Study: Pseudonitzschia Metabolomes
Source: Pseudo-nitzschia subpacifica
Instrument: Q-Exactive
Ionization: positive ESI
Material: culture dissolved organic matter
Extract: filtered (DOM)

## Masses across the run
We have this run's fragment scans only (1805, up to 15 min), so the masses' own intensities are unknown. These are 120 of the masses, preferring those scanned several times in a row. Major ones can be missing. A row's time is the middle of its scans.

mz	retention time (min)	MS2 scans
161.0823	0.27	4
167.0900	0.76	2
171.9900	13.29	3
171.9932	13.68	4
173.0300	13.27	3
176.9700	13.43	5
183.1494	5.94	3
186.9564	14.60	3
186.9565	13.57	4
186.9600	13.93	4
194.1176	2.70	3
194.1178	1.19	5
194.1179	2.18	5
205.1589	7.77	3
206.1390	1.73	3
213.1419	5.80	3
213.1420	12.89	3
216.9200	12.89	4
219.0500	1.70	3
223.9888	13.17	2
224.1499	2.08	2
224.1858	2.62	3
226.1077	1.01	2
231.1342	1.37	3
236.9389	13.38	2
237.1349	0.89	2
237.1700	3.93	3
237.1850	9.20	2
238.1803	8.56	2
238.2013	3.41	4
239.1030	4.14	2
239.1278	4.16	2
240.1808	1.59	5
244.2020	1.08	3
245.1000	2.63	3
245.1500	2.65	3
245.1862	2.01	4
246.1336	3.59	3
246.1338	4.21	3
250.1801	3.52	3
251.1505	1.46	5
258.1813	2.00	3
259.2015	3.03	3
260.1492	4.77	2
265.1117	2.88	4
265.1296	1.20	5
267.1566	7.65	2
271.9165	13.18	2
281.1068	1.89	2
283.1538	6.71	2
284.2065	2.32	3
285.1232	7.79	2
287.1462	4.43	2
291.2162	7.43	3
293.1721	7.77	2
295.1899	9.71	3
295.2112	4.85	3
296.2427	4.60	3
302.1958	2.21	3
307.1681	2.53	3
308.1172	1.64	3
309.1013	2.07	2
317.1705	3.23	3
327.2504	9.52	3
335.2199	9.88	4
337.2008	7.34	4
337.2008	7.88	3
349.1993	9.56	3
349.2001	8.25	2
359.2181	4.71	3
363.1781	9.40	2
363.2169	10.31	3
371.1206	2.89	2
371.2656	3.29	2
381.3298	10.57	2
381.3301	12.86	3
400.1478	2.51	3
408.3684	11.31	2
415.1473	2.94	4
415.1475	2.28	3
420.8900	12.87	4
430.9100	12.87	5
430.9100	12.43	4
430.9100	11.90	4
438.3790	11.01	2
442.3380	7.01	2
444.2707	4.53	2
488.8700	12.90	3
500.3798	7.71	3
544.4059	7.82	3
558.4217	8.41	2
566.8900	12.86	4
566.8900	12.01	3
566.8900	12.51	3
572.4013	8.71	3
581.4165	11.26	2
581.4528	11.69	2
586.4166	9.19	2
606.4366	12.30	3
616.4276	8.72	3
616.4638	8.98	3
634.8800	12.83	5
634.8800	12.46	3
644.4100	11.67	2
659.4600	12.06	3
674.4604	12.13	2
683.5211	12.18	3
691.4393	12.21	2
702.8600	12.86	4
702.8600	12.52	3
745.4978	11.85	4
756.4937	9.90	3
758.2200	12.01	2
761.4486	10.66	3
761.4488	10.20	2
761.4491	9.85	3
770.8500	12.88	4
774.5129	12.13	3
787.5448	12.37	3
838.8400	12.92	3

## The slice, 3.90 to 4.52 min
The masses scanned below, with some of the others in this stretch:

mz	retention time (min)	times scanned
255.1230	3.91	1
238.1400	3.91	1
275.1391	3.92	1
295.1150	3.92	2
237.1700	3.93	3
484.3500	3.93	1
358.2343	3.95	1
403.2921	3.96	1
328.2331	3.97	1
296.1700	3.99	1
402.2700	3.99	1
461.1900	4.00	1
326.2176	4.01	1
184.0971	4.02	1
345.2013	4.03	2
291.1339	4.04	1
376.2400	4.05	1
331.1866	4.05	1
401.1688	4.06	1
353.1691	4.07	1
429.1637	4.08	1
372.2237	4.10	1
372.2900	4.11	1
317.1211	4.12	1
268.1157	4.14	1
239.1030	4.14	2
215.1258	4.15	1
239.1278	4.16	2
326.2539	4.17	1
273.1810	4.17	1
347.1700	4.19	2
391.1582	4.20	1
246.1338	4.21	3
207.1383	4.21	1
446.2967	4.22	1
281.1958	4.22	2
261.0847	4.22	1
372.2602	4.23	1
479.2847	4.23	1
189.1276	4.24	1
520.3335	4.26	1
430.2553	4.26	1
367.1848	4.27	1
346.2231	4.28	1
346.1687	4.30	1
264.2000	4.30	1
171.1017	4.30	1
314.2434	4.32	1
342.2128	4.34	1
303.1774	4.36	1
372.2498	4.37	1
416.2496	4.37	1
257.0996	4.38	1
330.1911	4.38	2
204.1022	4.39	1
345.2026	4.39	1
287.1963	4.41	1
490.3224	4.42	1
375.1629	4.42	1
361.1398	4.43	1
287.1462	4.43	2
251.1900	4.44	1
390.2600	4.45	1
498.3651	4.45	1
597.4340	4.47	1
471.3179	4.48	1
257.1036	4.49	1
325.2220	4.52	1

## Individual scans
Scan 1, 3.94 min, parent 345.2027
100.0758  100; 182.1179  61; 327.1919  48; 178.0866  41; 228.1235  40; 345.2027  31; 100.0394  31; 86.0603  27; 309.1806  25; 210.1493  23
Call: Likely formula C16H28N2O6 ([M+H]+, ion C16H29N2O6+). Estimated probability 0.96. Class: Fatty Acyls.
Assigned peaks:
- 86.0603 C4H8NO+
- 100.0394 C4H6NO2+
- 100.0758 C5H10NO+
- 178.0866 C10H12NO2+
- 182.1179 C10H16NO2+
- 210.1493 C12H20NO2+
- 228.1235 C11H18NO4+
- 309.1806 C16H25N2O4+
- 327.1919 C16H27N2O5+
- 345.2027 C16H29N2O6+ (precursor)

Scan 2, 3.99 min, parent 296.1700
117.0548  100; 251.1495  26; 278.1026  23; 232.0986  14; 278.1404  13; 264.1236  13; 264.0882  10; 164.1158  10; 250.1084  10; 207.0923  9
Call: Ranked ion formulas (unconfirmed): C12H26NO7+, score 0.16. Mass differences fit CH3NO to 251.1495. Small ions: 117.0548 C5H9O3+.

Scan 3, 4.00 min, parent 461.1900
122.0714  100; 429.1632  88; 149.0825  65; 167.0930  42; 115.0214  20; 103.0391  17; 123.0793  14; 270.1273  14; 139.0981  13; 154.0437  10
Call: Mass differences fit CH4O to 429.1632. Small ions: 167.0930 C7H11N4O+, 149.0825 C7H9N4+, 139.0981 C6H11N4+, 122.0714 C6H8N3+, 103.0391 C4H7O3+.

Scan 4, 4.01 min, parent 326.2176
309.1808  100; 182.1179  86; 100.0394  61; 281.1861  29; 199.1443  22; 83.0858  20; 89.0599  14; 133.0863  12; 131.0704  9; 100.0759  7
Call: Ion formula C14H32NO7+; adduct and structure open.

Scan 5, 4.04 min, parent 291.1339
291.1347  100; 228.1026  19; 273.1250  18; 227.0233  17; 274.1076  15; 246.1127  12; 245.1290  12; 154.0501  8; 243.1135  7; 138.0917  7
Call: Likely formula C15H18N2O4 ([M+H]+, ion C15H19N2O4+). Estimated probability 0.77.
Assigned peaks:
- 138.0917 C8H12NO+
- 154.0501 C7H8NO3+
- 228.1026 C14H14NO2+
- 243.1135 C14H15N2O2+
- 245.1290 C14H17N2O2+
- 246.1127 C14H16NO3+
- 274.1076 C15H16NO4+
- 291.1347 C15H19N2O4+ (precursor)

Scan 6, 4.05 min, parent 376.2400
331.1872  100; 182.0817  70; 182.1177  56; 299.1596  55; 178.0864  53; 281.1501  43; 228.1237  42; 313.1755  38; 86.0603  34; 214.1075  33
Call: Small ions: 86.0603 C4H8NO+.

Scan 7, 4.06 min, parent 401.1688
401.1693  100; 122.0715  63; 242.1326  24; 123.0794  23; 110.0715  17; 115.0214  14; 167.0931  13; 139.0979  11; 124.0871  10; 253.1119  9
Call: Small ions: 167.0931 C7H11N4O+, 139.0979 C6H11N4+, 124.0871 C6H10N3+, 122.0715 C6H8N3+, 110.0715 C5H8N3+. Often a marker: 110.0715 (histidine immonium); isomers are possible.

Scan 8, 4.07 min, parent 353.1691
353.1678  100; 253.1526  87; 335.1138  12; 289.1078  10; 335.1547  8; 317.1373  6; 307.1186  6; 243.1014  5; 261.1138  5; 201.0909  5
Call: Tentative composition C15H26N2NaO6+. Estimated probability 0.70.
Assigned peaks:
- 201.0909 C13H13O2+
- 253.1526 C11H22N2NaO3+
- 353.1678 C15H26N2NaO6+ (precursor)

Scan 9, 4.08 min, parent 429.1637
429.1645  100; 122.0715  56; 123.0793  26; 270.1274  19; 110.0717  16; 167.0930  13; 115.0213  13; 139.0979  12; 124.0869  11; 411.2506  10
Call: Small ions: 167.0930 C7H11N4O+, 139.0979 C6H11N4+, 124.0869 C6H10N3+, 122.0715 C6H8N3+, 110.0717 C5H8N3+. Often a marker: 110.0717 (histidine immonium); isomers are possible.

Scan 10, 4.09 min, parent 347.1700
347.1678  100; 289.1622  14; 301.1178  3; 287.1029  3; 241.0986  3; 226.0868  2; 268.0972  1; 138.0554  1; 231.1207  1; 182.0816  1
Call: Small ions: 138.0554 C7H8NO2+.

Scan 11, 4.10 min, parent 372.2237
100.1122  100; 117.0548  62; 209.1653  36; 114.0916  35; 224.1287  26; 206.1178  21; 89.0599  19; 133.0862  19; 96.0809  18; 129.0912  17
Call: Ion formula C15H34NO9+; adduct and structure open. Estimated probability 0.91.
Assigned peaks:
- 89.0599 C4H9O2+
- 117.0548 C5H9O3+
- 129.0912 C7H13O2+
- 133.0862 C6H13O3+
- 224.1287 C12H18NO3+

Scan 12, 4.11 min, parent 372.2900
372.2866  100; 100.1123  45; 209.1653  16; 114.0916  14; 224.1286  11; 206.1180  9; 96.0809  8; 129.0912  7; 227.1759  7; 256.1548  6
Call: Small ions: 129.0912 C7H13O2+, 114.0916 C6H12NO+, 100.1123 C6H14N+, 96.0809 C6H10N+.

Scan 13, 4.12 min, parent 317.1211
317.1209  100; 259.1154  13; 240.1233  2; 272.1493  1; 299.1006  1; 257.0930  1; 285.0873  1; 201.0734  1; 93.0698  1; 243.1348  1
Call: Tentative composition C12H22NaO8+. Estimated probability 0.73.
Assigned peaks:
- 93.0698 C7H9+
- 201.0734 C7H14NaO5+
- 259.1154 C10H20NaO6+
- 317.1209 C12H22NaO8+ (precursor)

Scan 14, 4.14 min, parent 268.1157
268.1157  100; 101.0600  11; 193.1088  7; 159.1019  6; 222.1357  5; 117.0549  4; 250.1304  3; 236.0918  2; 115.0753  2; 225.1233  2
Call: Tentative composition C11H19NNaO5+. Estimated probability 0.51.
Assigned peaks:
- 101.0600 C5H9O2+
- 115.0753 C6H11O2+
- 117.0549 C5H9O3+
- 159.1019 C8H15O3+
- 268.1157 C11H19NNaO5+ (precursor)

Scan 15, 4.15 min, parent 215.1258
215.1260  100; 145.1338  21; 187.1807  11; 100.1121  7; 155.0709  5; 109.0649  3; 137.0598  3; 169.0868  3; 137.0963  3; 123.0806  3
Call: Small ions: 155.0709 C8H11O3+, 145.1338 C7H17N2O+.

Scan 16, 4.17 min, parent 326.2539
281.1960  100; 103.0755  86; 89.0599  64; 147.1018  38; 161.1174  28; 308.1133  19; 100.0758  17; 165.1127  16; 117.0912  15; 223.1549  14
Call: Tentative composition C15H36NO6+. Estimated probability 0.59.
Assigned peaks:
- 89.0599 C4H9O2+
- 103.0755 C5H11O2+
- 117.0912 C6H13O2+
- 147.1018 C7H15O3+
- 161.1174 C8H17O3+
- 165.1127 C7H17O4+
- 223.1549 C10H23O5+
- 281.1960 C13H29O6+

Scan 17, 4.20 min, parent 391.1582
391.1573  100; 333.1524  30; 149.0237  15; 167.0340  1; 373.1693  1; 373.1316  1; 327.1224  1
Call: Likely formula C15H28O10 ([M+Na]+, ion C15H28NaO10+). A better scan would help confirm this. Estimated probability 0.70.
Assigned peaks:
- 149.0237 C8H5O3+
- 333.1524 C13H26NaO8+
- 391.1573 C15H28NaO10+ (precursor)
Candidates for C15H28O10 [M+Na]+, with the chance of each:
- COC(=O)COCCOCCOCCOCCOCCOCC(=O)O 28%
- none of these 72%

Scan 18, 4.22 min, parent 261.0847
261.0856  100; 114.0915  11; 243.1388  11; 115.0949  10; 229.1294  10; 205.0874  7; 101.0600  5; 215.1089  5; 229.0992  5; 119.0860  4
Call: Ion formula C11H14N2NaO4+; adduct and structure open. This ion alone may not settle the call.

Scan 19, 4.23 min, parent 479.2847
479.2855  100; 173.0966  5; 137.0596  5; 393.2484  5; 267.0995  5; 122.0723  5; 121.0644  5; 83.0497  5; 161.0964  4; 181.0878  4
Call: Likely formula C22H40N4O6 ([M+Na]+, ion C22H40N4NaO6+). Estimated probability 0.85. Class: Carboxylic acids and derivatives. This ion alone may not settle the call.
Assigned peaks:
- 83.0497 C5H7O+
- 121.0644 C8H9O+
- 137.0596 C8H9O2+
- 161.0964 C11H13O+
- 173.0966 C12H13O+
- 393.2484 C18H34N4NaO4+
- 479.2855 C22H40N4NaO6+ (precursor)

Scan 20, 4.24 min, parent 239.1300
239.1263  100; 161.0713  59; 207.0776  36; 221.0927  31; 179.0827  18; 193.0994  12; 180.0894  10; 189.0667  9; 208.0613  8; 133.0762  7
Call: Small ions: 133.0762 C8H9N2+.

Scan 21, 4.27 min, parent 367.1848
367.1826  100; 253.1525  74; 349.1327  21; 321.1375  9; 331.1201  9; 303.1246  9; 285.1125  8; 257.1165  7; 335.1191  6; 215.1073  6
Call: No annotation.

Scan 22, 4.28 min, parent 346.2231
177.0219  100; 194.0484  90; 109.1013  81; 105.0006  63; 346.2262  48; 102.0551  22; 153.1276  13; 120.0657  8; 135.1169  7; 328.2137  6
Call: Ion formula C17H32NO6+; adduct and structure open. A better scan would help confirm this.

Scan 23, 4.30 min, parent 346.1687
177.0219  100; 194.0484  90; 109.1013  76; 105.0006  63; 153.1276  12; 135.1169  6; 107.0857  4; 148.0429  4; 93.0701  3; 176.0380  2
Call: Tentative composition C16H28NO5S+. Estimated probability 0.51.
Assigned peaks:
- 105.0006 C3H5O2S+
- 107.0857 C8H11+
- 109.1013 C8H13+
- 135.1169 C10H15+
- 153.1276 C10H17O+
- 177.0219 C6H9O4S+
- 194.0484 C6H12NO4S+

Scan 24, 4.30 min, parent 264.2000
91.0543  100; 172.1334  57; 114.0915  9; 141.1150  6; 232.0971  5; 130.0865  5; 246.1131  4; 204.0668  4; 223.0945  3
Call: Ranked ion formulas (unconfirmed): C13H30NO2S+, score 0.19.

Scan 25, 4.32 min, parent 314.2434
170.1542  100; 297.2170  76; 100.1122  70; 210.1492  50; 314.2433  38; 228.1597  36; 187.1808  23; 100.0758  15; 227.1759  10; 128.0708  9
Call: Likely formula C16H31N3O3 ([M+H]+, ion C16H32N3O3+). Estimated probability 0.93. Class: Fatty Acyls.
Assigned peaks:
- 100.0758 C5H10NO+
- 100.1122 C6H14N+
- 128.0708 C6H10NO2+
- 170.1542 C10H20NO+
- 187.1808 C10H23N2O+
- 210.1492 C12H20NO2+
- 227.1759 C12H23N2O2+
- 228.1597 C12H22NO3+
- 297.2170 C16H29N2O3+
- 314.2433 C16H32N3O3+ (precursor)

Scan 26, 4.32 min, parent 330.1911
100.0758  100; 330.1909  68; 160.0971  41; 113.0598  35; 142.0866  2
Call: Tentative composition C16H28NO6+. Estimated probability 0.54.
Assigned peaks:
- 100.0758 C5H10NO+
- 113.0598 C6H9O2+
- 160.0971 C7H14NO3+
- 330.1909 C16H28NO6+ (precursor)

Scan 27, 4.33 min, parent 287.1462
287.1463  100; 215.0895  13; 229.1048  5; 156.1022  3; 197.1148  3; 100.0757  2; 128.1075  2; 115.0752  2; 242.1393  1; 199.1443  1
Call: Small ions: 156.1022 C8H14NO2+, 115.0752 C6H11O2+, 100.0757 C5H10NO+.

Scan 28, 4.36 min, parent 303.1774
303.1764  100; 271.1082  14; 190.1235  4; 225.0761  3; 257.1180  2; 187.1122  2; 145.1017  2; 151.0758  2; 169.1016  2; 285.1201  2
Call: Tentative composition C13H28NaO6+. This ion alone may not settle the call.

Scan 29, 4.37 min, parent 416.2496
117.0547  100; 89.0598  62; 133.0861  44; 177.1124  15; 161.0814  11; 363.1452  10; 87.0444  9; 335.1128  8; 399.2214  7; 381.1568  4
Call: [M+NH4]+ of C17H34O10; a weak lead is COC(=O)COCCOCCOCCOCCOCCOCCOCCO or something close to it. Estimated probability 0.52. Class: Carboxylic acids and derivatives.
Assigned peaks:
- 87.0444 C4H7O2+
- 89.0598 C4H9O2+
- 117.0547 C5H9O3+
- 133.0861 C6H13O3+
- 161.0814 C7H13O4+
- 177.1124 C8H17O4+
Candidates for C17H34O10 [M+NH4]+, with the chance of each:
- COC(=O)COCCOCCOCCOCCOCCOCCOCCO 38%
- none of these 62%

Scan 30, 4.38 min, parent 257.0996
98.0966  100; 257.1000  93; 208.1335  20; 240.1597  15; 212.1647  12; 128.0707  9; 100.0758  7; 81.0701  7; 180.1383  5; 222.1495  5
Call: Small ions: 128.0707 C6H10NO2+, 100.0758 C5H10NO+, 98.0966 C6H12N+, 81.0701 C6H9+.

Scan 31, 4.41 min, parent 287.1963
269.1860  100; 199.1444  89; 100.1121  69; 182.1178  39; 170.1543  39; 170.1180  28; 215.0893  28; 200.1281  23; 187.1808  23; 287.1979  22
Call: Likely formula C14H26N2O4 ([M+H]+, ion C14H27N2O4+). Estimated probability 0.96.
Assigned peaks:
- 100.1121 C6H14N+
- 170.1180 C9H16NO2+
- 170.1543 C10H20NO+
- 182.1178 C10H16NO2+
- 187.1808 C10H23N2O+
- 199.1444 C10H19N2O2+
- 200.1281 C10H18NO3+
- 269.1860 C14H25N2O3+
- 287.1979 C14H27N2O4+ (precursor)

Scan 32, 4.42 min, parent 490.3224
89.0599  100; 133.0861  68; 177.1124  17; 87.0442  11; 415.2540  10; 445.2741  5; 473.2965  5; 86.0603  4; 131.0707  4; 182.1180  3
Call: Likely COCCOCCOCCOCCOCCOCCOCCOCCOCCOCCO (C21H44O11, [M+NH4]+). Estimated probability 0.72. Class: Organooxygen compounds.
Assigned peaks:
- 87.0442 C4H7O2+
- 89.0599 C4H9O2+
- 133.0861 C6H13O3+
- 177.1124 C8H17O4+
- 415.2540 C18H39O10+ (*OCCOCCOCCOCCOCCOCCOCCOCCOCCO)
- 473.2965 C21H45O11+
Candidates for C21H44O11 [M+NH4]+, with the chance of each:
- COCCOCCOCCOCCOCCOCCOCCOCCOCCOCCO 72%
- none of these 28%

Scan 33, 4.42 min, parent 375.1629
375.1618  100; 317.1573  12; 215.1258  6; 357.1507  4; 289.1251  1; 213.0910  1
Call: Likely formula C15H28O9 ([M+Na]+, ion C15H28NaO9+). Estimated probability 0.72.
Assigned peaks:
- 215.1258 C9H20NaO4+
- 289.1251 C11H22NaO7+
- 317.1573 C13H26NaO7+
- 375.1618 C15H28NaO9+ (precursor)
Candidates for C15H28O9 [M+Na]+, with the chance of each:
- COC1C(COC(C)C)OC(OCC(=O)O)C(OCCO)C1OC 40%
- none of these 60%

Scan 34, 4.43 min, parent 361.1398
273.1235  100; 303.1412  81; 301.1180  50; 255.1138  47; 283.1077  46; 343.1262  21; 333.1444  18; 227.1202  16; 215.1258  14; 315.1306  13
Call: Mass differences fit CO to 333.1444, C2H4O2 to 301.1180.

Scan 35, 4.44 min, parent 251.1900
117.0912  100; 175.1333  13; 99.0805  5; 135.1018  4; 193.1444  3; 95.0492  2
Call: No confident match or formula.

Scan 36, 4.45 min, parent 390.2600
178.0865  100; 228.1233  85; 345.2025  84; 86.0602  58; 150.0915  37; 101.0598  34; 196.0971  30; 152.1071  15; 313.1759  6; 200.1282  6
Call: Tentative composition C18H36N3O6+. This ion alone may not settle the call. Estimated probability 0.83.
Assigned peaks:
- 86.0602 C4H8NO+
- 101.0598 C5H9O2+
- 150.0915 C9H12NO+
- 152.1071 C9H14NO+
- 178.0865 C10H12NO2+
- 196.0971 C10H14NO3+
- 200.1282 C10H18NO3+
- 228.1233 C11H18NO4+
- 313.1759 C15H25N2O5+
- 345.2025 C16H29N2O6+

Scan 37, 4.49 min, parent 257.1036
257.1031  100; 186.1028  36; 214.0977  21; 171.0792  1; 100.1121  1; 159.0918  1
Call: Likely Lumiflavin, Cc1cc2nc3c(O)nc(=O)nc-3n(C)c2cc1C (C13H12N4O2, [M+H]+). Estimated probability 0.82. Class: Pteridines and derivatives.
Assigned peaks:
- 186.1028 C11H12N3+
- 214.0977 C12H12N3O+
- 257.1031 C13H13N4O2+ (precursor)
Candidates for C13H12N4O2 [M+H]+, with the chance of each:
- Lumiflavin, Cc1cc2nc3c(O)nc(=O)nc-3n(C)c2cc1C 82%
- none of these 18%

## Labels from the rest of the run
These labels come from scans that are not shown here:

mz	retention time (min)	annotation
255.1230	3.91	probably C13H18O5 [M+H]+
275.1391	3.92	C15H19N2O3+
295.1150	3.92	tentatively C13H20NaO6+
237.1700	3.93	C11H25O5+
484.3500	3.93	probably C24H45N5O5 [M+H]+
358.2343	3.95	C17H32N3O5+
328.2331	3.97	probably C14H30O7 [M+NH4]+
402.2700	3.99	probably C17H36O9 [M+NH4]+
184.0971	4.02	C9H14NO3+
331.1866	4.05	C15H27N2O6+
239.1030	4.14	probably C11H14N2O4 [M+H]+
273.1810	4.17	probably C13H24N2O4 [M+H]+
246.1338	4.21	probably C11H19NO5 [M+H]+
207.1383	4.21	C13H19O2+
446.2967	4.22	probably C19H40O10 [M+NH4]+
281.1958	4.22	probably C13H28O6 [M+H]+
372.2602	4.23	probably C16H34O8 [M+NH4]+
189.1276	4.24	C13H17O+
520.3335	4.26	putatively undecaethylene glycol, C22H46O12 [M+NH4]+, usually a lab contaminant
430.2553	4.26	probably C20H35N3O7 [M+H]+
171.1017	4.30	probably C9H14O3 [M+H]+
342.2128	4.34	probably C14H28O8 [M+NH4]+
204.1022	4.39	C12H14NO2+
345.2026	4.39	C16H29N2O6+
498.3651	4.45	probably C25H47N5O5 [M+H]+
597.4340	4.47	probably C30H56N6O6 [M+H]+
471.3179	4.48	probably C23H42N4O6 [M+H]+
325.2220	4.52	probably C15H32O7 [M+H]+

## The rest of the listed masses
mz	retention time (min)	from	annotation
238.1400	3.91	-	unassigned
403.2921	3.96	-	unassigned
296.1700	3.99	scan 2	unassigned
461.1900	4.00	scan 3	unassigned
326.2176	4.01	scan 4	probably C14H32NO7+
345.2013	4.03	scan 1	probably C16H28N2O6 [M+H]+
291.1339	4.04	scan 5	probably C15H18N2O4 [M+H]+
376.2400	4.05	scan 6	unassigned
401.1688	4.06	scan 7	unassigned
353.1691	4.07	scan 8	tentatively C15H26N2NaO6+
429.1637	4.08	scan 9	unassigned
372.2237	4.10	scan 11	C15H34NO9+, in a PEG-type series, so probably a contaminant
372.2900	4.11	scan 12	unassigned
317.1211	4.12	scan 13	tentatively C12H22NaO8+
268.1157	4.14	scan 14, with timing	probably [M+Na]+ of the molecule that gives 246.1338 (C11H19NO5)
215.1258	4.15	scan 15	unassigned
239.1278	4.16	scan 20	unassigned
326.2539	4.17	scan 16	tentatively C15H36NO6+
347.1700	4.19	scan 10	unassigned
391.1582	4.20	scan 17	probably C15H28O10 [M+Na]+
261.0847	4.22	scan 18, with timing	probably [M+Na]+ of the molecule that gives 239.1030 (C11H14N2O4)
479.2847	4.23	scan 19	probably C22H40N4O6 [M+Na]+
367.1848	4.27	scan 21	unassigned
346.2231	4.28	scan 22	probably C17H32NO6+
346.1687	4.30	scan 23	tentatively C16H28NO5S+
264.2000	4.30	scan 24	unassigned
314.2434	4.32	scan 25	probably C16H31N3O3 [M+H]+
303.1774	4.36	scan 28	tentatively C13H28NaO6+
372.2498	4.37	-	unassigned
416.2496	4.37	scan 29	tentatively COC(=O)COCCOCCOCCOCCOCCOCCOCCO or an isomer, C17H34O10 [M+NH4]+, usually a lab contaminant
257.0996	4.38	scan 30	unassigned
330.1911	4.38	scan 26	tentatively C16H28NO6+
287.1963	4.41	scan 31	probably C14H26N2O4 [M+H]+
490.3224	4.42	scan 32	likely COCCOCCOCCOCCOCCOCCOCCOCCOCCOCCO, C21H44O11 [M+NH4]+, usually a lab contaminant
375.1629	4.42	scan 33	probably C15H28O9 [M+Na]+
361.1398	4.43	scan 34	unassigned
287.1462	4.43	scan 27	unassigned
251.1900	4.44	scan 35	unassigned
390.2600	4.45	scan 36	tentatively C18H36N3O6+
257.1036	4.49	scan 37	likely Lumiflavin, C13H12N4O2 [M+H]+

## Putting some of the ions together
- At 4.14 min, 2 masses probably come from one molecule, C11H14N2O4: 239.1030 [M+H]+ and 261.0847 [M+Na]+.
- At 4.21 min, 2 masses probably come from one molecule, C11H19NO5: 246.1338 [M+H]+ and 268.1157 [M+Na]+.